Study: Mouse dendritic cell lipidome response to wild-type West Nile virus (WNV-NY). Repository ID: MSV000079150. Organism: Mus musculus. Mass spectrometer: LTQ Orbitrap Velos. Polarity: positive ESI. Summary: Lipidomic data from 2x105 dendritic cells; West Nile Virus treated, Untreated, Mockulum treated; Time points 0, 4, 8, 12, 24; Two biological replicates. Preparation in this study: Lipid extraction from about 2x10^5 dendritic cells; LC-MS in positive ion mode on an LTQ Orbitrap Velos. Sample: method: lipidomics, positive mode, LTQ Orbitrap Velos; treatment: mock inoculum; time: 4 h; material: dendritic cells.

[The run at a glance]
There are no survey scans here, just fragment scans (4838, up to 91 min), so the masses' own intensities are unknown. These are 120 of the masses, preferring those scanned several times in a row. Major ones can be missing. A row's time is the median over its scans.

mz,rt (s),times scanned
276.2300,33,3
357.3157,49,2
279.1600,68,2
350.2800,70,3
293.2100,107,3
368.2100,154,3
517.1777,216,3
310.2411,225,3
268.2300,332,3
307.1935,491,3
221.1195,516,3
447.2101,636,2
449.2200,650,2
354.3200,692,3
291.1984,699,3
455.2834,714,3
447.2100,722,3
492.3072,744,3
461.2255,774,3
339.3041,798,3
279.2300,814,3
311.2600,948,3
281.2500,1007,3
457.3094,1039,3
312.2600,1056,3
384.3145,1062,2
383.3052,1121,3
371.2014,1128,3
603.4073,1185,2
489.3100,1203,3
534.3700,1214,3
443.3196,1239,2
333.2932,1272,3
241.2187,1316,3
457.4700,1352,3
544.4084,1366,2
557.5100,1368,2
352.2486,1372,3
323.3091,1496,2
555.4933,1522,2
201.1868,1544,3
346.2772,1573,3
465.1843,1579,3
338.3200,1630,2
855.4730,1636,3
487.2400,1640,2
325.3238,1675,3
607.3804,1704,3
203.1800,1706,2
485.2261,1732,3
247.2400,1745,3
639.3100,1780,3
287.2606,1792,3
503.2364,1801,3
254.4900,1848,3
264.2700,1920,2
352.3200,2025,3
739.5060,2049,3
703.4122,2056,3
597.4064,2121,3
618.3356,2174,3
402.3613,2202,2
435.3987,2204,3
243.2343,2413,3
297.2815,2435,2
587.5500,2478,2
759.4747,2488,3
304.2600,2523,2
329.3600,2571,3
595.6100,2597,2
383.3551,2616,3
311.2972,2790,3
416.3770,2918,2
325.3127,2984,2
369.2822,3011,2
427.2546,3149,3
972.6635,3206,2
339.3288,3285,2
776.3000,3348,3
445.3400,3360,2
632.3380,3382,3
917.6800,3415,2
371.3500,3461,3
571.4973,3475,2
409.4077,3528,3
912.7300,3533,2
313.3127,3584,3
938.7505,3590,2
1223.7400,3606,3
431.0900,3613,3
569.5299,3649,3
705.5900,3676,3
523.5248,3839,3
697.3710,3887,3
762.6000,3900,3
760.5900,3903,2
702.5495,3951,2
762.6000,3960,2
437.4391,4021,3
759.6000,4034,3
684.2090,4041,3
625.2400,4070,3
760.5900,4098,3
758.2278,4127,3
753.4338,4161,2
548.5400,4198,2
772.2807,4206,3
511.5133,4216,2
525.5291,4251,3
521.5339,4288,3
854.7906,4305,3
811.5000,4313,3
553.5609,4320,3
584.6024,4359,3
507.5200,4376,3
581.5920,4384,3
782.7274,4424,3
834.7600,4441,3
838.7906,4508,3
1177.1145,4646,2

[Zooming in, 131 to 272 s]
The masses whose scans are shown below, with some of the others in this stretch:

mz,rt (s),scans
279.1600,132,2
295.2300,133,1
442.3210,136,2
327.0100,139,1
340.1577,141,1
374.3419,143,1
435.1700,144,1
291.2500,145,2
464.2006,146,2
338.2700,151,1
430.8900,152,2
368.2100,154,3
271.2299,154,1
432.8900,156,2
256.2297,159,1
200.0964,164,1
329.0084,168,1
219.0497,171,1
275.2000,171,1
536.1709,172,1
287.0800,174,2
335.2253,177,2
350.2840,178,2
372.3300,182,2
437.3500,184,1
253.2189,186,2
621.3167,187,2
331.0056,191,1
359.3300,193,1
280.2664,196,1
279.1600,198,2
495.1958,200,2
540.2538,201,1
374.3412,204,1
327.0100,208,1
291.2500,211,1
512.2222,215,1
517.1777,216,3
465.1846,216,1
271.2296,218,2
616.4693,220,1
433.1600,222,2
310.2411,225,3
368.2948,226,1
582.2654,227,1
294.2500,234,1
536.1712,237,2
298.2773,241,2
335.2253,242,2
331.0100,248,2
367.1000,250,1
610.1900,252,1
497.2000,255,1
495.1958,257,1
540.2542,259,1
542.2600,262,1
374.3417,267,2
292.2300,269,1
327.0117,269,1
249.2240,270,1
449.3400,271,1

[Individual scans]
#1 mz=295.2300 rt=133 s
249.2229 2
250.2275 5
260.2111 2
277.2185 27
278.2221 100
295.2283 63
Losses from the precursor: H2O to 277.2185. C18H31O3+; most likely C18H30O3 as [M+H]+. No structure assigned.

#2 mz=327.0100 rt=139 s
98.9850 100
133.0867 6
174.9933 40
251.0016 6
Ion formula probably C9H19Cl3O4P+. Class: Organic phosphoric acids and derivatives.

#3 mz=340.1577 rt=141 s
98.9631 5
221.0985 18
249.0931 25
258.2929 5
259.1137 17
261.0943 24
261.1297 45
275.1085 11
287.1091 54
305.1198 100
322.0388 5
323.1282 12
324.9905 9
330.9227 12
Losses from the precursor: H2O + NH3 to 305.1198, C3H9NO2 to 249.0931. Ion formula probably C20H22NO4+.

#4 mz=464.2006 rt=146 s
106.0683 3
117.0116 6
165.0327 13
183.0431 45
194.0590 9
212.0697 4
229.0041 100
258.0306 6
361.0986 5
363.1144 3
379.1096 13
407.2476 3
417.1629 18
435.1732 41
No formula scored well. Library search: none.

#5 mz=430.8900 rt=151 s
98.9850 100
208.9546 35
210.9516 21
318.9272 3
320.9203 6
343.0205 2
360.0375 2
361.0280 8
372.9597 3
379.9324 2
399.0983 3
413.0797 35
Likely inorganic or metal-containing ion.

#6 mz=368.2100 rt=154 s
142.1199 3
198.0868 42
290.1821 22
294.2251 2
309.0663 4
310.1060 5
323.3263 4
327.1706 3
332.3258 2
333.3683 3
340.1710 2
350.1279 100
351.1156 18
The ion is C19H30NO6+. A better scan would help confirm this. Much of the strong signal is not assigned to this ion.

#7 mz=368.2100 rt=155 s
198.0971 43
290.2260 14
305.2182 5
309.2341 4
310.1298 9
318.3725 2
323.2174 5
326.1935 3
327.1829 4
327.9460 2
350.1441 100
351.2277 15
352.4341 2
The ion is C19H30NO6+. A better scan would help confirm this. Much of the strong signal is not assigned to this ion.

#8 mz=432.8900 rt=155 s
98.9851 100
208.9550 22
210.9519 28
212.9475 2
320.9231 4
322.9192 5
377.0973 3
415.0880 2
Likely inorganic or metal-containing ion.

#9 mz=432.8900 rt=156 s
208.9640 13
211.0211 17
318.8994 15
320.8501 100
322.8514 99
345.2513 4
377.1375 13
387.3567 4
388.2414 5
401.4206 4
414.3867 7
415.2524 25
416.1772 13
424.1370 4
Likely inorganic or metal-containing ion. A better scan would help confirm this.

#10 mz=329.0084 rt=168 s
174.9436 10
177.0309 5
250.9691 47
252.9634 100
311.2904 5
Likely inorganic or metal-containing ion.

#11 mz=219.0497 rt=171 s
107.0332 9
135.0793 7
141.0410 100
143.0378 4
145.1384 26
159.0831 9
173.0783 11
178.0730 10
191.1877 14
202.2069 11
The ion is C12H11O2S+. A better scan would help confirm this. Much of the strong signal is not assigned to this ion.

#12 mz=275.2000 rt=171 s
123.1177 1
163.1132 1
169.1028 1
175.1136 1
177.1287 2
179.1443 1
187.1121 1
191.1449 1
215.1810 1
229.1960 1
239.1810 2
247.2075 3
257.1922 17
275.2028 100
Ion formula probably C18H27O2+.
Ranked candidates for C18H26O2 [M+H]+:
7% Nandrolone, CC12CCC3C4CCC(=O)C=C4CCC3C1CCC2O
7% CC12CCC3C4=CC(=O)CCC4CCC3C1CCC2O
86% not listed

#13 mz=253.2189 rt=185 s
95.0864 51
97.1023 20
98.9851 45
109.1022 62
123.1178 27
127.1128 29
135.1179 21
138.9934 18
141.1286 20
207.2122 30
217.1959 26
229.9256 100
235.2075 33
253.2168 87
Losses from the precursor: H2O to 235.2075, CH2O2 to 207.2122. Ion formula probably C16H29O2+.

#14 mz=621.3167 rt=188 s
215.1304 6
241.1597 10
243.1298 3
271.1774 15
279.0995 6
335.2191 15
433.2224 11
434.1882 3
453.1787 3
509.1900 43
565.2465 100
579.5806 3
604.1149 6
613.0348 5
The ion is C33H51O7P2+. A better scan would help confirm this.

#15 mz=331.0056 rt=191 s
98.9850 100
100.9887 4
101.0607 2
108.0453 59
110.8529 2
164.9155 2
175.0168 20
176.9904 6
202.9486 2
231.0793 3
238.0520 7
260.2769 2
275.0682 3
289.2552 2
Low-mass fragments fit 108.0453 C6H6NO+. Tentative formulas, best first: C9H12N2NaO6S2+ 0.11. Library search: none.

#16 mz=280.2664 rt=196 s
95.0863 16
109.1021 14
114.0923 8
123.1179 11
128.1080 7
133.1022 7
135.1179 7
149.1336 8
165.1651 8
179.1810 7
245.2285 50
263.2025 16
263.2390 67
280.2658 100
Losses from the precursor: NH3 to 263.2390, H2O + NH3 to 245.2285. Probably FA 18:2 amide, C18H33NO, as [M+H]+.

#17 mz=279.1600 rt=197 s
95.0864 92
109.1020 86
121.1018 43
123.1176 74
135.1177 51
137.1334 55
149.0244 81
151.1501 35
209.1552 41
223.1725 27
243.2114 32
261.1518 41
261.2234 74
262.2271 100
The ion is C16H23O4+. Class: Benzene and substituted derivatives.

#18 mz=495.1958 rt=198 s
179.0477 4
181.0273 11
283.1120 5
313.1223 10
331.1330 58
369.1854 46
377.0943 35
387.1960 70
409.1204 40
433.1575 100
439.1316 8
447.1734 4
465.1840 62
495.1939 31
Losses from the precursor: CH2O to 465.1840. Tentative formulas, best first: C21H37O9P2+ 0.62. The first would be C21H36O9P2 as [M+H]+. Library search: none.

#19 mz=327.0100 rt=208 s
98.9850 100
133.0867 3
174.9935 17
Ion formula probably C9H19Cl3O4P+. Class: Organic phosphoric acids and derivatives.

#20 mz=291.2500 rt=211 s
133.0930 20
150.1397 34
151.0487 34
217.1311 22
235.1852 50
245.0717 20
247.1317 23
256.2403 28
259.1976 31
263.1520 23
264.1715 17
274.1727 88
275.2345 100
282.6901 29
No formula scored well. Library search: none.

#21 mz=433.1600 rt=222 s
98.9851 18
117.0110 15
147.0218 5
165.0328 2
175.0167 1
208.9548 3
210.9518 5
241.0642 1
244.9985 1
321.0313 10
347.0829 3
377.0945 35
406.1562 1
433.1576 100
Ion formula probably C19H31O7P2+.
Ranked candidates for C19H30O7P2 [M+H]+:
13% CC(C)(C)c1ccc(OP2(=O)OCC3(COP(=O)(O)C3)CO2)c(C(C)(C)C)c1 (in silico)
87% not listed

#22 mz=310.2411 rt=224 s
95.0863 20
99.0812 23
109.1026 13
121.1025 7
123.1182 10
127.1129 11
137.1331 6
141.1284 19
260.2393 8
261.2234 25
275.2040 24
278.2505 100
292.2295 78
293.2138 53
Losses from the precursor: NH3 to 293.2138, H2O to 292.2295, H2O + NH3 to 275.2040. The ion is C18H32NO3+.

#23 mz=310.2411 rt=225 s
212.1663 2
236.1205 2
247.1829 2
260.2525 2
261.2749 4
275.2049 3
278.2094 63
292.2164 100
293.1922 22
The ion is C18H32NO3+. A better scan would help confirm this. Much of the strong signal is not assigned to this ion.

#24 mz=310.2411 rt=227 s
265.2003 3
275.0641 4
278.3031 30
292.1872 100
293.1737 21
The ion is C18H32NO3+. A better scan would help confirm this. Much of the strong signal is not assigned to this ion.

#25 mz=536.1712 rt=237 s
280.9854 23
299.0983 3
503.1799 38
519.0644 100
Likely siloxane background ion. A better scan would help confirm this.

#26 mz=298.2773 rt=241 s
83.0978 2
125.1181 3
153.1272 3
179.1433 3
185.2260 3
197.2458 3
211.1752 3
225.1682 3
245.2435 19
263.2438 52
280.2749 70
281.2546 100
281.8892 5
Ion formula probably C18H36NO2+.

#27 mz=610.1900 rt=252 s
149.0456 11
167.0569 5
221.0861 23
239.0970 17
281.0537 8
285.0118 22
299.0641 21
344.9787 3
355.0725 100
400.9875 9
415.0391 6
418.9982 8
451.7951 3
Likely siloxane background ion.

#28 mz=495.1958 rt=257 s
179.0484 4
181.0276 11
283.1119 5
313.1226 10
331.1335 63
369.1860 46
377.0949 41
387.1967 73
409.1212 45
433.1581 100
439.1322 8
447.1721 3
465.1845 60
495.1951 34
Losses from the precursor: CH2O to 465.1845. Tentative formulas, best first: C21H37O9P2+ 0.62. The first would be C21H36O9P2 as [M+H]+. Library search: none.

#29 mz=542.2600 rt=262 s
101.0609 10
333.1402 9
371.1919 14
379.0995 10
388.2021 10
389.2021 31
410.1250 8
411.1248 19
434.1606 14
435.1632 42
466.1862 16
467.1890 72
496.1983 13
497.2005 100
Losses from the precursor: C2H7N to 497.2005. Low-mass fragments fit 101.0609 C5H9O2+. No formula scored well. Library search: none.

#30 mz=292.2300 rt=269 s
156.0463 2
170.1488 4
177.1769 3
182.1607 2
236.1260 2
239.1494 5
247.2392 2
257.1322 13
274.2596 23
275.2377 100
Ion formula probably C18H30NO2+. A better scan would help confirm this. Much of the strong signal is not assigned to this ion.

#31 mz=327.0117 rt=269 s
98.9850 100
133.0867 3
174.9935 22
Ion formula probably C9H19Cl3O4P+. Class: Organic phosphoric acids and derivatives.

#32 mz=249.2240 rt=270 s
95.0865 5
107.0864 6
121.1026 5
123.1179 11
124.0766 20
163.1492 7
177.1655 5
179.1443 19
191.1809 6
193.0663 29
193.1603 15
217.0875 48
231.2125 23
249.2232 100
Losses from the precursor: H2O to 231.2125, C4H8 to 193.1603. Ion formula probably C17H29O+. A better scan would help confirm this.

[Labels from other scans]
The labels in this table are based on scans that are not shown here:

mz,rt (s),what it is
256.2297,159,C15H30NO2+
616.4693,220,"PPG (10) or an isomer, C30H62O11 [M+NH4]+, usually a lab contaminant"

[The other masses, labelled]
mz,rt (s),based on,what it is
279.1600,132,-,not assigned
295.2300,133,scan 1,probably C18H30O3 [M+H]+
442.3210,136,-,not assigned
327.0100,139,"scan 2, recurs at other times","tentatively C9H19Cl3O4P+ (perhaps background, or a peak's tail)"
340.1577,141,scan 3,tentatively C20H22NO4+
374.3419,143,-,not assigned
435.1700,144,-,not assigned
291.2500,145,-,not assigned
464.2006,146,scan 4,not assigned
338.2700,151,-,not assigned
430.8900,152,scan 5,probably an inorganic or metal-containing ion
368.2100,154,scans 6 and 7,probably C19H30NO6+ (the spectrum may be mixed)
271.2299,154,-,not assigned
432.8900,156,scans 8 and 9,probably an inorganic or metal-containing ion
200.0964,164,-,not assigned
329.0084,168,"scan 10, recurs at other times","probably an inorganic or metal-containing ion (perhaps background, or a peak's tail)"
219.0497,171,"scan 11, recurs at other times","probably C12H11O2S+ (the spectrum may be mixed) (perhaps background, or a peak's tail)"
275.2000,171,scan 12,tentatively C18H27O2+
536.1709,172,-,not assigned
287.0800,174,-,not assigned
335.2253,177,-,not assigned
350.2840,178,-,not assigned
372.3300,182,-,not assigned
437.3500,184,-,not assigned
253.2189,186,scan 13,tentatively C16H29O2+
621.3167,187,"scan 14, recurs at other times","probably C33H51O7P2+ (perhaps background, or a peak's tail)"
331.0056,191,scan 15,not assigned
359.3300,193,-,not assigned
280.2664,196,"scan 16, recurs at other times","likely FA 18:2 amide, C18H33NO [M+H]+ (perhaps background, or a peak's tail)"
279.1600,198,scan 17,C16H23O4+
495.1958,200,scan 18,not assigned
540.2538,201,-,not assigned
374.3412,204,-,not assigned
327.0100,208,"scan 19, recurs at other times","tentatively C9H19Cl3O4P+ (perhaps background, or a peak's tail)"
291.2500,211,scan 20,not assigned
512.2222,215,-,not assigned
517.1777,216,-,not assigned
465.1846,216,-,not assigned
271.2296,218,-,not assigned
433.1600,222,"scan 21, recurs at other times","tentatively C19H31O7P2+ (perhaps background, or a peak's tail)"
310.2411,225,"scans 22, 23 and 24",C18H32NO3+
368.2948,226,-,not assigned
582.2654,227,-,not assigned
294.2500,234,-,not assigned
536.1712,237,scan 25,probably a siloxane background ion
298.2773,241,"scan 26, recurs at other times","tentatively C18H36NO2+ (perhaps background, or a peak's tail)"
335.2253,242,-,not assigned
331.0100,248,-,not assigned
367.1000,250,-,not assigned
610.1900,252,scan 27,probably a siloxane background ion
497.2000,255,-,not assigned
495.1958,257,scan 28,not assigned
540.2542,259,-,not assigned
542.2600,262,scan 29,not assigned
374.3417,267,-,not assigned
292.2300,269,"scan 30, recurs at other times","tentatively C18H30NO2+ (the spectrum may be mixed) (perhaps background, or a peak's tail)"
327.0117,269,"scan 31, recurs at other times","tentatively C9H19Cl3O4P+ (perhaps background, or a peak's tail)"
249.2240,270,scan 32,tentatively C17H29O+
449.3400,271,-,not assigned